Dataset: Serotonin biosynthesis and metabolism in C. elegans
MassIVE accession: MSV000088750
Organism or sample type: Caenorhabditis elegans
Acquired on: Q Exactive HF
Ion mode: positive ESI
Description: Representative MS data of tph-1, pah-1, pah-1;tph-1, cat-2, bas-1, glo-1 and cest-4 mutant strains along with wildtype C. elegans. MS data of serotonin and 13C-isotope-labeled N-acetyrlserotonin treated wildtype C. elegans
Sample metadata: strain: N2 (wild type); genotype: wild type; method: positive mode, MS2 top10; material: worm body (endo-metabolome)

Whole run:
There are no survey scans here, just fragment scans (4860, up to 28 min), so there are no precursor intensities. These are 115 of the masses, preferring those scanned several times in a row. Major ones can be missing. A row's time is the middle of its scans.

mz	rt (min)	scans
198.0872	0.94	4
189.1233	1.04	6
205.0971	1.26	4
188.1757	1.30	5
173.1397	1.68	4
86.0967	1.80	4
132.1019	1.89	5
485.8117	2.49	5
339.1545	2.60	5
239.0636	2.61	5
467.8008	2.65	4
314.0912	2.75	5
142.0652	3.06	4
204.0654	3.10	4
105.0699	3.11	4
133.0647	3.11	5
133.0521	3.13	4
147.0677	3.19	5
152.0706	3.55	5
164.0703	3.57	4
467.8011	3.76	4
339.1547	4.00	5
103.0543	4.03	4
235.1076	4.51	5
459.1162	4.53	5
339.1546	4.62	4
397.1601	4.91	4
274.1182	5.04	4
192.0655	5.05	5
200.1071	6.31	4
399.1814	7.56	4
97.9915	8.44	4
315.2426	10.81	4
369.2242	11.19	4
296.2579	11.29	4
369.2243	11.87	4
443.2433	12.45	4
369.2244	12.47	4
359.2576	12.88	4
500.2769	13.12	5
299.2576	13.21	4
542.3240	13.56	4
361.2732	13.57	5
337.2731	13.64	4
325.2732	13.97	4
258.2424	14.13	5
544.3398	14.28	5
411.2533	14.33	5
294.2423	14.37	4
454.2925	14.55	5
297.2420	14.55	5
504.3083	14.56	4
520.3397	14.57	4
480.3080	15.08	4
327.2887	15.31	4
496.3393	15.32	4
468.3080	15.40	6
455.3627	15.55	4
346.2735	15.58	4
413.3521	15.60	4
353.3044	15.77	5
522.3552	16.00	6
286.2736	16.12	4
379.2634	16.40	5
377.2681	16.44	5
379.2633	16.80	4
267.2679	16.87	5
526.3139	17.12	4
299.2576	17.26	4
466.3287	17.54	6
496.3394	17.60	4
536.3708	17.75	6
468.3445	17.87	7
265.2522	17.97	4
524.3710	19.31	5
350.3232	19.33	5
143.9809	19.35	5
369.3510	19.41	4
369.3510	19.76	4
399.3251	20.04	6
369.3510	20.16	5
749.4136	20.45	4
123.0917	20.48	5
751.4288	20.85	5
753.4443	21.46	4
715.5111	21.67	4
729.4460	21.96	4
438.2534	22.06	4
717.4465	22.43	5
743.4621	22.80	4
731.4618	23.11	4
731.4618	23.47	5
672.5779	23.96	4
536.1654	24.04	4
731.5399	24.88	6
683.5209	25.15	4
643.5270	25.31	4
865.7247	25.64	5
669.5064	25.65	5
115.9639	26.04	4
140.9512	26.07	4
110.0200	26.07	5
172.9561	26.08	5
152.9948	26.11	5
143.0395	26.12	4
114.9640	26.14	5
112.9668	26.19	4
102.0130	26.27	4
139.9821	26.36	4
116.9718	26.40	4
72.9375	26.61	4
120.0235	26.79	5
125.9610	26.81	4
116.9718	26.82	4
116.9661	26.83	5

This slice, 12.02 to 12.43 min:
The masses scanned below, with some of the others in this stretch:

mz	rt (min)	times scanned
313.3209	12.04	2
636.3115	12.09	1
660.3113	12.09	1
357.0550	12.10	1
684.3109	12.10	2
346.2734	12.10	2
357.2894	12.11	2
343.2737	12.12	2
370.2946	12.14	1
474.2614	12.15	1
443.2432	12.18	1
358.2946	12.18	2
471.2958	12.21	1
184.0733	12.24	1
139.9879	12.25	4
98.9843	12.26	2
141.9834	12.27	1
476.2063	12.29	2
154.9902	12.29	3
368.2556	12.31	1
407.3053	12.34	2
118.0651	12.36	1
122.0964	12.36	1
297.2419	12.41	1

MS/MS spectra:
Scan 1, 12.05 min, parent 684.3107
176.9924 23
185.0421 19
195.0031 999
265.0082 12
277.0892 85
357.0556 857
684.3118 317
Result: Formula candidates: C31H52NNaO12P+, score 0.22. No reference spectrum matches.

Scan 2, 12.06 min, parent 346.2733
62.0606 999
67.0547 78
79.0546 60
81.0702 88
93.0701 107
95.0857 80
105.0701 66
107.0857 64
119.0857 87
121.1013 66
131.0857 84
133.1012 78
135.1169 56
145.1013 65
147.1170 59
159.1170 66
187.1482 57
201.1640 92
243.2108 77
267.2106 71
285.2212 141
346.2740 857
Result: NAE 20:5, C22H35NO2, [M+H]+; N-acylethanolamine by its class-specific fragments.
Peak assignments:
  62.0606: C2H8NO+
  67.0547: C5H7+
  79.0546: C6H7+
  81.0702: C6H9+
  93.0701: C7H9+
  95.0857: C7H11+
  105.0701: C8H9+
  107.0857: C8H11+
  119.0857: C9H11+
  121.1013: C9H13+
  131.0857: C10H11+
  133.1012: C10H13+
  135.1169: C10H15+
  145.1013: C11H13+
  147.1170: C11H15+
  159.1170: C12H15+
  187.1482: C14H19+
  201.1640: C15H21+
  243.2108: C18H27+
  267.2106: C20H27+
  285.2212: C20H29O+ (C2H7NO lost)
  346.2740: C22H36NO2+ precursor

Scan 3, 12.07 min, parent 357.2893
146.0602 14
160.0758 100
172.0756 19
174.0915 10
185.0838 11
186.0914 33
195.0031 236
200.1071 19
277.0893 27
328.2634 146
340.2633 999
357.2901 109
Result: Tentatively CCCCCCCCCCC=CCNCCc1c[nH]c2ccc(O)cc12 or a related isomer (C23H36N2O, [M+H]+).
Peak assignments:
  160.0758: C10H10NO+
  328.2634: C22H34NO+ (CH3N lost)
  340.2633: C23H34NO+ (NH3 lost)
  357.2901: C23H37N2O+ precursor
Candidates for C23H36N2O [M+H]+, with the chance of each:
  CCCCCCCCCCC=CCNCCc1c[nH]c2ccc(O)cc12 (27%)
  CCCCCCCCCCCCC1NCCc2c1[nH]c1ccc(O)cc21 (in silico) (3%)
  not listed (70%)

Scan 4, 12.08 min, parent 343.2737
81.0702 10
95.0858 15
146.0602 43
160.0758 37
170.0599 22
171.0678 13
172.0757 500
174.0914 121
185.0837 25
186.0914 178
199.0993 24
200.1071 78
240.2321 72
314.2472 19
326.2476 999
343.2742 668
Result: Ion C22H35N2O+, likely [M+H]+ of C22H34N2O; structure open.
Peak assignments:
  146.0602: C9H8NO+
  172.0757: C11H10NO+
  174.0914: C11H12NO+
  186.0914: C12H12NO+
  200.1071: C13H14NO+
  240.2321: C15H30NO+
  326.2476: C22H32NO+ (NH3 lost)
  343.2742: C22H35N2O+ precursor
Candidates for C22H34N2O [M+H]+, with the chance of each:
  CCCCCCCCC=CCNCCc1c[nH]c2ccc(OC)cc12 (8%)
  CCCCCCCCCC=CCNCCc1c[nH]c2ccc(O)cc12 (in silico) (6%)
  CCCCCCCCCCCC1NCCc2c1[nH]c1ccc(O)cc21 (in silico) (6%)
  not listed (80%)

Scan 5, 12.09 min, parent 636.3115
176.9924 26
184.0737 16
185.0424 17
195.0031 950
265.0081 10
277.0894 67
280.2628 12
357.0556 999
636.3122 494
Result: Formula candidates: C27H52NNaO12P+, score 0.25; C33H51NO7PS+, score 0.09. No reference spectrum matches.

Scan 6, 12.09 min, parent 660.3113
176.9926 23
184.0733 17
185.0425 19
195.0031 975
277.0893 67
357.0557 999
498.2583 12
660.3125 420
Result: Formula candidates: C29H52NNaO12P+, score 0.24. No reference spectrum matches.

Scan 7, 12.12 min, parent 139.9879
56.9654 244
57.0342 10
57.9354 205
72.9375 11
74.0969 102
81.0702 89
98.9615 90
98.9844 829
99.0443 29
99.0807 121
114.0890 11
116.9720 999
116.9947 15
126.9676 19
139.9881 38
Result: Likely inorganic or metal-containing ion.

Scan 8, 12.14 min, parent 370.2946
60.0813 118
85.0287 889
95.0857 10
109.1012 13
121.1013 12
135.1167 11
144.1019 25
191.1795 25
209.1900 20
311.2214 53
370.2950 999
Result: Ion C21H40NO4+, likely [M]+ of C21H40NO4; structure open. Likely class: Fatty Acyls.
Peak assignments:
  60.0813: C3H10N+
  85.0287: C4H5O2+
  311.2214: C18H31O4+ (C3H9N lost)
  370.2950: C21H40NO4+ precursor

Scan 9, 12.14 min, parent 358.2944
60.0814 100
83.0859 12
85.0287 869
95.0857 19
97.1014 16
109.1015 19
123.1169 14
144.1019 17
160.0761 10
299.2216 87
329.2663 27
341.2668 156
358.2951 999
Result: Lipid: CAR 13:0 (C20H39NO4, [M+H]+). Branching and the place of the chain on the backbone are not determined.
Peak assignments:
  60.0814: C3H10N+
  85.0287: C4H5O2+
  299.2216: C17H31O4+ (C3H9N lost)
  358.2951: C20H40NO4+ precursor

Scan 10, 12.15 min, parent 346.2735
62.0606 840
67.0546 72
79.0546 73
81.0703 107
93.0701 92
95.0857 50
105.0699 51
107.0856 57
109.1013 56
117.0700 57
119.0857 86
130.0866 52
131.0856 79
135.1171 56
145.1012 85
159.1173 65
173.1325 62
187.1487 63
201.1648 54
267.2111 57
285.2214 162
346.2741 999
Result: [M+H]+ of NAE 20:5, C22H35NO2 (rule-based lipid annotation).
Peak assignments:
  62.0606: C2H8NO+
  67.0546: C5H7+
  79.0546: C6H7+
  81.0703: C6H9+
  93.0701: C7H9+
  95.0857: C7H11+
  105.0699: C8H9+
  107.0856: C8H11+
  109.1013: C8H13+
  117.0700: C9H9+
  119.0857: C9H11+
  130.0866: C6H12NO2+
  131.0856: C10H11+
  135.1171: C10H15+
  145.1012: C11H13+
  159.1173: C12H15+
  173.1325: C13H17+
  187.1487: C14H19+
  201.1648: C15H21+
  267.2111: C20H27+
  285.2214: C20H29O+ (C2H7NO lost)
  346.2741: C22H36NO2+ precursor

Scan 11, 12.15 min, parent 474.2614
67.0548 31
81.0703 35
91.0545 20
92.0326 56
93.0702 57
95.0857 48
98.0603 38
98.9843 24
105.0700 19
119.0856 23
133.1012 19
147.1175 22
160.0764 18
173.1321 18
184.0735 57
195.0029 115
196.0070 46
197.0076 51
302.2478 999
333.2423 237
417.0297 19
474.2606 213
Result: Best ion formula, uncertain: C23H41NO7P+.
Peak assignments:
  93.0702: C7H9+
  95.0857: C7H11+
  184.0735: C5H15NO4P+
  302.2478: C20H32NO+
  333.2423: C21H33O3+
  474.2606: C23H41NO7P+ precursor

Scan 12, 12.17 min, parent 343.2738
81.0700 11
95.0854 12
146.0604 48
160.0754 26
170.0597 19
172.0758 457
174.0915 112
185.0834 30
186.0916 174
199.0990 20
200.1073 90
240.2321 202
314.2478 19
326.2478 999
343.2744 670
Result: Ion C22H35N2O+, likely [M+H]+ of C22H34N2O; structure open.
Peak assignments:
  146.0604: C9H8NO+
  172.0758: C11H10NO+
  174.0915: C11H12NO+
  186.0916: C12H12NO+
  200.1073: C13H14NO+
  240.2321: C15H30NO+
  326.2478: C22H32NO+ (NH3 lost)
  343.2744: C22H35N2O+ precursor
Candidates for C22H34N2O [M+H]+, with the chance of each:
  CCCCCCCCC=CCNCCc1c[nH]c2ccc(OC)cc12 (8%)
  CCCCCCCCCC=CCNCCc1c[nH]c2ccc(O)cc12 (in silico) (6%)
  CCCCCCCCCCCC1NCCc2c1[nH]c1ccc(O)cc21 (in silico) (6%)
  not listed (80%)

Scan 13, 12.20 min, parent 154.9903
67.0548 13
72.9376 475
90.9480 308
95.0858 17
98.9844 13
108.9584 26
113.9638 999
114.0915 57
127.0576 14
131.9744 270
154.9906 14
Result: Likely inorganic or metal-containing ion.

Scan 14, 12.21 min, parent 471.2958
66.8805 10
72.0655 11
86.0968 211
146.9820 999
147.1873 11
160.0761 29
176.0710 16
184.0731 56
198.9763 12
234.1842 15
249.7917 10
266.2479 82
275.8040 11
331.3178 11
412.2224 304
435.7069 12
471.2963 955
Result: Neutral losses: C3H9N to 412.2224. By mass alone: 86.0968 C5H12N+. No formula scored well. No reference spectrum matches.

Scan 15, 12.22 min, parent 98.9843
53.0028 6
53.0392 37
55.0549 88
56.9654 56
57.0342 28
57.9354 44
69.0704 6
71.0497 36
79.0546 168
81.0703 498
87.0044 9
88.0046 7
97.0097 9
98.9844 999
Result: No formula scored well. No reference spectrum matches.

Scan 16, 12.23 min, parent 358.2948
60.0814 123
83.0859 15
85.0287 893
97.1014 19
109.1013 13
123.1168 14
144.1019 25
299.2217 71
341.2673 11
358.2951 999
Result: Lipid: CAR 13:0 (C20H39NO4, [M+H]+).
Peak assignments:
  60.0814: C3H10N+
  85.0287: C4H5O2+
  299.2217: C17H31O4+ (C3H9N lost)
  358.2951: C20H40NO4+ precursor

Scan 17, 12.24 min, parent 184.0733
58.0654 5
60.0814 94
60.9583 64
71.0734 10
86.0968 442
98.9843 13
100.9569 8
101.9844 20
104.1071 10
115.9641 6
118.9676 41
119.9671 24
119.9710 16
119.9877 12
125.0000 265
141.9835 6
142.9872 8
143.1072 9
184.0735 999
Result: The ion is C5H15NO4P+. Likely class: Organonitrogen compounds.
Peak assignments:
  60.0814: C3H10N+
  86.0968: C5H12N+ (H3PO4 lost)
  125.0000: C2H6O4P+ (C3H9N lost)
  184.0735: C5H15NO4P+ precursor

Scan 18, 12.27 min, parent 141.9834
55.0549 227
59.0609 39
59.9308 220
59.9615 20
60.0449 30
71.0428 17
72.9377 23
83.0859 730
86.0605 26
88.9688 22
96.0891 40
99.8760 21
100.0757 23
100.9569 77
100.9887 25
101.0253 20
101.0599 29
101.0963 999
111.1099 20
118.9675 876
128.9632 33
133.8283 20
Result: Likely inorganic or metal-containing ion.

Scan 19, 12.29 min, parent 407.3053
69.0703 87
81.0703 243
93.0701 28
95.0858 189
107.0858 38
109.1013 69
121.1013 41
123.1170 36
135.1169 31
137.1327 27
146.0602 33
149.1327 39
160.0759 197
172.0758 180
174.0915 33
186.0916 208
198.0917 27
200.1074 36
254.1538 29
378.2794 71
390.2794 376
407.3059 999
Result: The ion is C27H39N2O+.
Peak assignments:
  69.0703: C5H9+
  81.0703: C6H9+
  93.0701: C7H9+
  95.0858: C7H11+
  107.0858: C8H11+
  109.1013: C8H13+
  121.1013: C9H13+
  123.1170: C9H15+
  135.1169: C10H15+
  137.1327: C10H17+
  146.0602: C9H8NO+
  149.1327: C11H17+
  160.0759: C10H10NO+
  172.0758: C11H10NO+
  174.0915: C11H12NO+
  186.0916: C12H12NO+
  198.0917: C13H12NO+
  200.1074: C13H14NO+
  254.1538: C17H20NO+
  378.2794: C26H36NO+ (CH3N lost)
  390.2794: C27H36NO+ (NH3 lost)
  407.3059: C27H39N2O+ precursor

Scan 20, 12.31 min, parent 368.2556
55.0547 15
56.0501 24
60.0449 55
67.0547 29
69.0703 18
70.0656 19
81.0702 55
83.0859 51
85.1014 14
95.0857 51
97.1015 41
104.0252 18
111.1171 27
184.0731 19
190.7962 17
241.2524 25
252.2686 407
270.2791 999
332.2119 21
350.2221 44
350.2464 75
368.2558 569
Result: Ion C17H39NO5P+, likely [M+H]+ of C17H38NO5P; structure open. Likely class: Sphingolipids.
Peak assignments:
  60.0449: C2H6NO+
  81.0702: C6H9+
  83.0859: C6H11+
  95.0857: C7H11+
  97.1015: C7H13+
  270.2791: C17H36NO+ (H3PO4 lost)
  350.2464: C17H37NO4P+ (H2O lost)
  368.2558: C17H39NO5P+ precursor

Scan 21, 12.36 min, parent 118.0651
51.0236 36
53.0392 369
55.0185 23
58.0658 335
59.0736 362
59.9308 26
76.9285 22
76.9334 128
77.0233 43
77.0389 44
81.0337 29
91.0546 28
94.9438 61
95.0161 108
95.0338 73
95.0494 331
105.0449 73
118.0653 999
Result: The ion is C8H8N+.

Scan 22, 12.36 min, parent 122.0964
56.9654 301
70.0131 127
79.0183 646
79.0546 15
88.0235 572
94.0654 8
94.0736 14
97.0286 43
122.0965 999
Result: Best ion formula, uncertain: C8H12N+. The call may need more than this one scan. Some main peaks are unassigned, so the spectrum may be mixed.

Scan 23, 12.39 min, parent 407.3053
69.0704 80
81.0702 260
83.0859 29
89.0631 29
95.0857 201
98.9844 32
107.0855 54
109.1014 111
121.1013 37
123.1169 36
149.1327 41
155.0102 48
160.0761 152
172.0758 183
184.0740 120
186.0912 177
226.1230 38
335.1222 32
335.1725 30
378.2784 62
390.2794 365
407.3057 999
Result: Ion C27H39N2O+; neutral C27H38N2O, RDBE 10; structure open.
Peak assignments:
  69.0704: C5H9+
  81.0702: C6H9+
  83.0859: C6H11+
  95.0857: C7H11+
  107.0855: C8H11+
  109.1014: C8H13+
  121.1013: C9H13+
  123.1169: C9H15+
  149.1327: C11H17+
  160.0761: C10H10NO+
  172.0758: C11H10NO+
  186.0912: C12H12NO+
  226.1230: C15H16NO+
  378.2784: C26H36NO+ (CH3N lost)
  390.2794: C27H36NO+ (NH3 lost)
  407.3057: C27H39N2O+ precursor

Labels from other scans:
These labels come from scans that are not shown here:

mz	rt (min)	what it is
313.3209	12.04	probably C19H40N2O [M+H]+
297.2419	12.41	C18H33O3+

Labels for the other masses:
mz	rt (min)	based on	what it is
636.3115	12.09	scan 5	unknown
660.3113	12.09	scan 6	unknown
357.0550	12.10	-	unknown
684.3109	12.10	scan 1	unknown
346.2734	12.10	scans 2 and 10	NAE 20:5, C22H35NO2 [M+H]+
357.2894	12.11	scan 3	tentatively CCCCCCCCCCC=CCNCCc1c[nH]c2ccc(O)cc12 or an isomer, C23H36N2O [M+H]+
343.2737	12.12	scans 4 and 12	probably C22H34N2O [M+H]+
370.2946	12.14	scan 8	probably C21H40NO4 [M]+
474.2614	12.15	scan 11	tentatively C23H41NO7P+
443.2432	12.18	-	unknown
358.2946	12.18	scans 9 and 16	CAR 13:0, C20H39NO4 [M+H]+
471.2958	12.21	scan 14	unknown
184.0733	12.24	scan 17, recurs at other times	C5H15NO4P+ (perhaps background, or a peak's tail)
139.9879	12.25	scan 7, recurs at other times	probably an inorganic or metal-containing ion (perhaps background, or a peak's tail)
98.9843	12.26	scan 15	unknown
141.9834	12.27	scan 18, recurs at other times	probably an inorganic or metal-containing ion (perhaps background, or a peak's tail)
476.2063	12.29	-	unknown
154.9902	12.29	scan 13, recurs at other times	probably an inorganic or metal-containing ion (perhaps background, or a peak's tail)
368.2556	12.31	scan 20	probably C17H38NO5P [M+H]+
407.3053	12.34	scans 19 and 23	C27H39N2O+
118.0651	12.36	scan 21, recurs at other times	probably C8H8N+ (perhaps background, or a peak's tail)
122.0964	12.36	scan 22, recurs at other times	tentatively C8H12N+ (the spectrum may be mixed) (perhaps background, or a peak's tail)